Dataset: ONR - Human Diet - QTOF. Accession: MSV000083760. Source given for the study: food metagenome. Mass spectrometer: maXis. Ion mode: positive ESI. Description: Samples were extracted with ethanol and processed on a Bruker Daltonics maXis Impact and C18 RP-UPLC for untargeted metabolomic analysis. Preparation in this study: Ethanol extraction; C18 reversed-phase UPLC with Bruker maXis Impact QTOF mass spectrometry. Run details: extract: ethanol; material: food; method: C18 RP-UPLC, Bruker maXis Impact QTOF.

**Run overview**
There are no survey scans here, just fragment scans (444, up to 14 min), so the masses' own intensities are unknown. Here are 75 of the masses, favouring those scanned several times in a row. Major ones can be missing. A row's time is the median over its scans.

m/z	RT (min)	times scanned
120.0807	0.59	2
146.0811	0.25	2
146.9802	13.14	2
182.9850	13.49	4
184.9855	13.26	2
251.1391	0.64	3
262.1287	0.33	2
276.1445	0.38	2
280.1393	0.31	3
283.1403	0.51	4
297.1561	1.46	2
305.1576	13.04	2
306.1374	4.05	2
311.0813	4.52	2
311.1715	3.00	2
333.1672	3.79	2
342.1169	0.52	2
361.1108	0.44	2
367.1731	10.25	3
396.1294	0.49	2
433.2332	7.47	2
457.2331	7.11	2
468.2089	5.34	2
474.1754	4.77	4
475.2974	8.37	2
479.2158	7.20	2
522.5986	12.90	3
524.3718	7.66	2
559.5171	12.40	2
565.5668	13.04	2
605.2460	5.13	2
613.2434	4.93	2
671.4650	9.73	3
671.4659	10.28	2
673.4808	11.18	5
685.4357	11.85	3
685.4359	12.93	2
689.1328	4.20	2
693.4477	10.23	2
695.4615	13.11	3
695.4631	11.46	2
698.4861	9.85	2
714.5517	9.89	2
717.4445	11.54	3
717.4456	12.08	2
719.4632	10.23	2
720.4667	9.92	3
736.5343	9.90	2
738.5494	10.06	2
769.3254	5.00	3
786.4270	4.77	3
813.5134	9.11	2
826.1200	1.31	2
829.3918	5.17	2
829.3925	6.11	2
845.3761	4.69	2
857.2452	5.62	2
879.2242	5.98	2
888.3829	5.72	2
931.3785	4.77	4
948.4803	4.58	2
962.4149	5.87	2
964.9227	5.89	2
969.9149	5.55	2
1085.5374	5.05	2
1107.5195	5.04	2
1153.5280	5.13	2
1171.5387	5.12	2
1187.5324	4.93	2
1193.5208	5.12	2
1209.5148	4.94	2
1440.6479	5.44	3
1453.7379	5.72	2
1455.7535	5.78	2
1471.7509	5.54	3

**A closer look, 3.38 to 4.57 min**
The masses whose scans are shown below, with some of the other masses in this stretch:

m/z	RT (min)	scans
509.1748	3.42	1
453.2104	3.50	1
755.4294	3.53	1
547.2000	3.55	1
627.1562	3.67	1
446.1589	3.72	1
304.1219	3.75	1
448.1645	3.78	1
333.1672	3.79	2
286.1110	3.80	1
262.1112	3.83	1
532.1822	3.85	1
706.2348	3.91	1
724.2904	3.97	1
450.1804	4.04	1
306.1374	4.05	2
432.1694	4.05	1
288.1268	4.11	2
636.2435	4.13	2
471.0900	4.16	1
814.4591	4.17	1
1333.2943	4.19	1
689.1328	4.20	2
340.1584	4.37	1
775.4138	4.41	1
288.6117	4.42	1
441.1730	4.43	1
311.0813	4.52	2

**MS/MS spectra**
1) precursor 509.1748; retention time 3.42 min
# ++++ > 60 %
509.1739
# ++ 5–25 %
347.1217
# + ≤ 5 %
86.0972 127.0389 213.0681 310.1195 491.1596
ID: Likely formula C21H30N2O11 ([M+Na]+, ion C21H30N2NaO11+). Another ion of the same compound would help confirm this. Confidence 0.75.
Annotated peaks:
86.0972: C5H12N+
127.0389: C6H7O3+
347.1217: C15H20N2NaO6+
509.1739: precursor

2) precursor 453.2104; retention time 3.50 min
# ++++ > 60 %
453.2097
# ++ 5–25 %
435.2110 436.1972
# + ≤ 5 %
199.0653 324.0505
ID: Ion formula probably C21H34NaO9+. A better scan would help confirm this.

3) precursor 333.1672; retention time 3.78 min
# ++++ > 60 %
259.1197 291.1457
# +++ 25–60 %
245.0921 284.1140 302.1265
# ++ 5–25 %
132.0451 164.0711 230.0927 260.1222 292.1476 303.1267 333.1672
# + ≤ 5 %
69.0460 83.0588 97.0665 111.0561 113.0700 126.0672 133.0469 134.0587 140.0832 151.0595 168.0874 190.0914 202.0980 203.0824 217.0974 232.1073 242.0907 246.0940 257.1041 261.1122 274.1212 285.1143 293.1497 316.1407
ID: Likely formula C15H20N6O3 ([M+H]+, ion C15H21N6O3+). Confidence 0.71.
Annotated peaks:
132.0451: C8H6NO+
164.0711: C9H10NO2+
202.0980: C11H12N3O+
230.0927: C12H12N3O2+
245.0921: C13H13N2O3+ (C2H8N4 lost)
257.1041: C13H13N4O2+ (C2H8N2O lost)
259.1197: C13H15N4O2+ (C2H6N2O lost)
284.1140: C14H14N5O2+
291.1457: C14H19N4O3+ (CH2N2 lost)
333.1672: precursor

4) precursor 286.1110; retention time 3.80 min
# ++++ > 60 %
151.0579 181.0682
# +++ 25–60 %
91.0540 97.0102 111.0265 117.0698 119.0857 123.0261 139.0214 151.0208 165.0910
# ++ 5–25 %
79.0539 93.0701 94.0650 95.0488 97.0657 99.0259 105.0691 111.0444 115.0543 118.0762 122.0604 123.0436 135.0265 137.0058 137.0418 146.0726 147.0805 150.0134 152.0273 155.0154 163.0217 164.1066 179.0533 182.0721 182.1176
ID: Likely formula C13H19NO4S ([M+H]+, ion C13H20NO4S+). Confidence 0.80.
Annotated peaks:
79.0539: C6H7+
91.0540: C7H7+
93.0701: C7H9+
94.0650: C6H8N+
95.0488: C6H7O+
97.0102: C5H5S+
97.0657: C6H9O+
99.0259: C5H7S+
105.0691: C8H9+
111.0265: C6H7S+
111.0444: C6H7O2+
115.0543: C9H7+
117.0698: C9H9+
119.0857: C9H11+
122.0604: C7H8NO+
123.0261: C7H7S+
123.0436: C7H7O2+
135.0265: C8H7S+
137.0058: C7H5OS+
137.0418: C8H9S+
139.0214: C7H7OS+
146.0726: C10H10O+•
147.0805: C10H11O+
150.0134: C8H6OS+•
151.0208: C8H7OS+
151.0579: C9H11S+
155.0154: C7H7O2S+
164.1066: C10H14NO+
165.0910: C10H13O2+
179.0533: C10H11OS+
181.0682: C10H13OS+
182.1176: C10H16NO2+

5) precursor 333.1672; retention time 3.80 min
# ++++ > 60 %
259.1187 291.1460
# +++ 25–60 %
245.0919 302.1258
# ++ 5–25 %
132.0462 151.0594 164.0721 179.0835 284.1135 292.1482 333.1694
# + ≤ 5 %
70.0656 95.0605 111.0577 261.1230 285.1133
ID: Ion formula probably C15H21N6O3+. Confidence 0.71.
Annotated peaks:
70.0656: C4H8N+
95.0605: C5H7N2+
245.0919: C13H13N2O3+ (C2H8N4 lost)
259.1187: C13H15N4O2+ (C2H6N2O lost)
284.1135: C14H14N5O2+
291.1460: C14H19N4O3+ (CH2N2 lost)
302.1258: C14H16N5O3+ (CH5N lost)
333.1694: precursor

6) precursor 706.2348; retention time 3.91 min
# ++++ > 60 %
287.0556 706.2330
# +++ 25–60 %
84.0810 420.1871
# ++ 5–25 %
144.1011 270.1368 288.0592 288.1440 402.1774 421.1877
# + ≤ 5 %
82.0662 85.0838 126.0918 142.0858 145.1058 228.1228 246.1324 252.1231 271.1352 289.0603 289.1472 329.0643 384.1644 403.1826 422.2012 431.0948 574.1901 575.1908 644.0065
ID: Likely formula C33H39NO16 ([M+H]+, ion C33H40NO16+). Confidence 0.84.
Annotated peaks:
84.0810: C5H10N+
144.1011: C7H14NO2+
287.0556: C15H11O6+
288.1440: C13H22NO6+
402.1774: C18H28NO9+
420.1871: C18H30NO10+
574.1901: C28H32NO12+
706.2330: precursor

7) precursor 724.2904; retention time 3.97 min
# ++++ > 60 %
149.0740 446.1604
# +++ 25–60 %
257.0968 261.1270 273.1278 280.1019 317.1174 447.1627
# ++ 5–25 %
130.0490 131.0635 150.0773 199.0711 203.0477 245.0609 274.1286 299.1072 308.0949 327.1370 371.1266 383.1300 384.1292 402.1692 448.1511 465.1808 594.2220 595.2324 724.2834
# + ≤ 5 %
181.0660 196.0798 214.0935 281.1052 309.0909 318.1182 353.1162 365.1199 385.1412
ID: Tentative formulas, best first: C37H46N3O10S+ 0.13.

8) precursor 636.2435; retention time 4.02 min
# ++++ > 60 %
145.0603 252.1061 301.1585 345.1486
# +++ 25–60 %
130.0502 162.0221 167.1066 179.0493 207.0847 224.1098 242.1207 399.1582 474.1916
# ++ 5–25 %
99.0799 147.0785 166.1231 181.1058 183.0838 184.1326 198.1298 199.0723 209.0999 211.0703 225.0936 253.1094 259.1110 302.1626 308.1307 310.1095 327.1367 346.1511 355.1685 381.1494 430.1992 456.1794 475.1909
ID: Precursor loses C6H10O5 to 474.1916, C6H12O6 to 456.1794. Low-mass fragments fit 166.1231 C10H16NO+, 145.0603 C5H9N2O3+, 130.0502 C5H8NO3+.

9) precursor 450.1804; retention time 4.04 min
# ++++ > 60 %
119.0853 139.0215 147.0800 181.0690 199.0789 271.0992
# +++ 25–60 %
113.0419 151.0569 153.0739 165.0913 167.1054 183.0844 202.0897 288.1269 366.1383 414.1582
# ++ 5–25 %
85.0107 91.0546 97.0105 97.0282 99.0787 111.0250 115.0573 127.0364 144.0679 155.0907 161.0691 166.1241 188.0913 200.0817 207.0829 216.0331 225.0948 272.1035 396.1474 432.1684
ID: Precursor loses H2O to 432.1684, 2 H2O to 414.1582, 3 H2O to 396.1474, C6H10O5 to 288.1269. Low-mass fragments fit 165.0913 C10H13O2+, 119.0853 C9H11+, 97.0282 C5H5O2+, 91.0546 C7H7+.

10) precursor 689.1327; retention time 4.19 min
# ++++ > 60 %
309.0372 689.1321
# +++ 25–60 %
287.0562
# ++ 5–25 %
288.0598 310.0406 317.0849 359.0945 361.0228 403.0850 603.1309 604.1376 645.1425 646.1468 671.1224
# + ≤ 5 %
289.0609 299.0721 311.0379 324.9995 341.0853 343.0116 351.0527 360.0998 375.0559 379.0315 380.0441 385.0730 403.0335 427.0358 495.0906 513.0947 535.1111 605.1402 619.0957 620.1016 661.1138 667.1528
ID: Tentatively Luteolin 7-O-(2-apiosyl-6-malonyl)-glucoside, O=C(O)CC(=O)OCC1OC(Oc2cc(O)c3c(=O)cc(-c4ccc(O)c(O)c4)oc3c2)C(OC2OCC(O)(CO)C2O)C(O)C1O or a related isomer (C29H30O18, [M+Na]+). Confidence 0.52.
Annotated peaks:
309.0372: C15H10NaO6+
317.0849: C11H18NaO9+
359.0945: C13H20NaO10+
403.0850: C14H20NaO12+
603.1309: C26H28NaO15+ (C3H2O3 lost)
645.1425: C28H30NaO16+ (CO2 lost)
671.1224: C29H28NaO17+ (H2O lost)
689.1321: precursor

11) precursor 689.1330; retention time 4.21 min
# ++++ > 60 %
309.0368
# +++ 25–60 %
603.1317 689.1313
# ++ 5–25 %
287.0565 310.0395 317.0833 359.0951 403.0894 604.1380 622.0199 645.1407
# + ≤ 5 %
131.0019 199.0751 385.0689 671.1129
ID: Tentatively Luteolin 7-O-(2-apiosyl-6-malonyl)-glucoside, O=C(O)CC(=O)OCC1OC(Oc2cc(O)c3c(=O)cc(-c4ccc(O)c(O)c4)oc3c2)C(OC2OCC(O)(CO)C2O)C(O)C1O or a related isomer (C29H30O18, [M+Na]+). Confidence 0.52.
Annotated peaks:
309.0368: C15H10NaO6+
317.0833: C11H18NaO9+
359.0951: C13H20NaO10+
603.1317: C26H28NaO15+ (C3H2O3 lost)
645.1407: C28H30NaO16+ (CO2 lost)
689.1313: precursor

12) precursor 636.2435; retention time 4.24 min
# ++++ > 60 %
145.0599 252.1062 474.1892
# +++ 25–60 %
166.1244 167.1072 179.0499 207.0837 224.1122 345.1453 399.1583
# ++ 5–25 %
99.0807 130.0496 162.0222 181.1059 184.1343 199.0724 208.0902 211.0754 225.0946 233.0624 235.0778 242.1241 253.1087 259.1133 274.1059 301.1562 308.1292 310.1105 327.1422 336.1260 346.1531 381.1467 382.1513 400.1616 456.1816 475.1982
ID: Precursor loses C6H10O5 to 474.1892. Low-mass fragments fit 167.1072 C10H15O2+, 130.0496 C5H8NO3+, 99.0807 C6H11O+.

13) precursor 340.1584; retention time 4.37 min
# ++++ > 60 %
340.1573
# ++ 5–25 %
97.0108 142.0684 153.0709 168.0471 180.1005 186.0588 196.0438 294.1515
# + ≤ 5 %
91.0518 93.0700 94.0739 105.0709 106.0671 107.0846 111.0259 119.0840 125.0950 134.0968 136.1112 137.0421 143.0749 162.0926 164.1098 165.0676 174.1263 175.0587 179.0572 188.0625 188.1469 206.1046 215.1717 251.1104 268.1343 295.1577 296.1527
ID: Likely formula C17H25NO4S ([M+H]+, ion C17H26NO4S+). Confidence 0.76.
Annotated peaks:
93.0700: C7H9+
97.0108: C5H5S+
107.0846: C8H11+
111.0259: C6H7S+
134.0968: C9H12N+
136.1112: C9H14N+
137.0421: C8H9S+
142.0684: C7H12NS+
164.1098: C7H18NOS+
168.0471: C8H10NOS+
186.0588: C8H12NO2S+
188.1469: C10H22NS+
251.1104: C14H19O2S+ (C3H7NO2 lost)
294.1515: C16H24NO2S+ (CH2O2 lost)
340.1573: precursor

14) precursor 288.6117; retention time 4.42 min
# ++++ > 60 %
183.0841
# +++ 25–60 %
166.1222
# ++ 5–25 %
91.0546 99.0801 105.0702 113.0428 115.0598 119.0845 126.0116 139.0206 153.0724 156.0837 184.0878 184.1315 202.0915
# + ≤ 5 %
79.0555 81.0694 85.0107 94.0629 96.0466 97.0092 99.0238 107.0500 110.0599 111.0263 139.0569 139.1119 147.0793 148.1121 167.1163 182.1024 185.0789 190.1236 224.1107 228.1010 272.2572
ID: No annotation.

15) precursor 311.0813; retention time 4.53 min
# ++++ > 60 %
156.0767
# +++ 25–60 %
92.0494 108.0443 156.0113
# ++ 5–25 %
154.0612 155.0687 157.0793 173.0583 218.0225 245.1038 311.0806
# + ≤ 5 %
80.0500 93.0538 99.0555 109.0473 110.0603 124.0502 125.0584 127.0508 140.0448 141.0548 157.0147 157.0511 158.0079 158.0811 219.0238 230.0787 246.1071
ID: [M+H]+ of C12H14N4O4S, probably Sulfadimethoxine, COc1cc(NS(=O)(=O)c2ccc(N)cc2)nc(OC)n1. Confidence 0.79. Likely class: Benzene and substituted derivatives.
Annotated peaks:
92.0494: C6H6N+
108.0443: C6H6NO+
141.0548: C7H9O3+
154.0612: C6H8N3O2+
156.0113: C6H6NO2S+
156.0767: C6H10N3O2+
218.0225: C6H8N3O4S+ (C6H7N lost)
245.1038: C12H13N4O2+ (H2O2S lost)
311.0806: precursor
Chance of each structure for C12H14N4O4S [M+H]+:
79% Sulfadimethoxine, COc1cc(NS(=O)(=O)c2ccc(N)cc2)nc(OC)n1
9% sulphamoprine, COc1cc(OC)nc(NS(=O)(=O)c2ccc(N)cc2)n1
5% Sulfadoxine, COc1ncnc(NS(=O)(=O)c2ccc(N)cc2)c1OC
7% not listed

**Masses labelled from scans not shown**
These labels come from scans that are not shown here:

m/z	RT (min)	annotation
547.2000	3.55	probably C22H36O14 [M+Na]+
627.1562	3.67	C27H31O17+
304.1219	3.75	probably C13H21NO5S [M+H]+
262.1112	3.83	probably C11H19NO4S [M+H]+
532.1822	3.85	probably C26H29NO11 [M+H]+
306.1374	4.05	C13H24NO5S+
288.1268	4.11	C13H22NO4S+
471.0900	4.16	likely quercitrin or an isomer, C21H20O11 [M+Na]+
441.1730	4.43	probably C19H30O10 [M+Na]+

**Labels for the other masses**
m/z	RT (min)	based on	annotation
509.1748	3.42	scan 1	probably C21H30N2O11 [M+Na]+
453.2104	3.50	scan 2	tentatively C21H34NaO9+
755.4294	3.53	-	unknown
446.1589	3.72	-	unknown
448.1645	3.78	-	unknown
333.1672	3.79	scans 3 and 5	probably C15H20N6O3 [M+H]+
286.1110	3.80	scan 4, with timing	probably [M+H-H2O]+ of the molecule that gives 304.1219 (C13H21NO5S)
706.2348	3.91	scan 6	probably C33H39NO16 [M+H]+
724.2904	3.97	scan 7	unknown
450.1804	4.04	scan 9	unknown
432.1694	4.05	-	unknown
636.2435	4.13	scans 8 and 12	unknown
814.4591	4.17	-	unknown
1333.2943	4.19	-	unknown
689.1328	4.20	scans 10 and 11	tentatively Luteolin 7-O-(2-apiosyl-6-malonyl)-glucoside or an isomer, C29H30O18 [M+Na]+
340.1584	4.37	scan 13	probably C17H25NO4S [M+H]+
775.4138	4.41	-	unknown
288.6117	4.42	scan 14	unknown
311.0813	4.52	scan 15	likely Sulfadimethoxine, C12H14N4O4S [M+H]+, often an added standard

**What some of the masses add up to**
- At 3.75 min, 2 masses probably come from one molecule, C13H21NO5S: 304.1219 [M+H]+ and 286.1110 [M+H-H2O]+.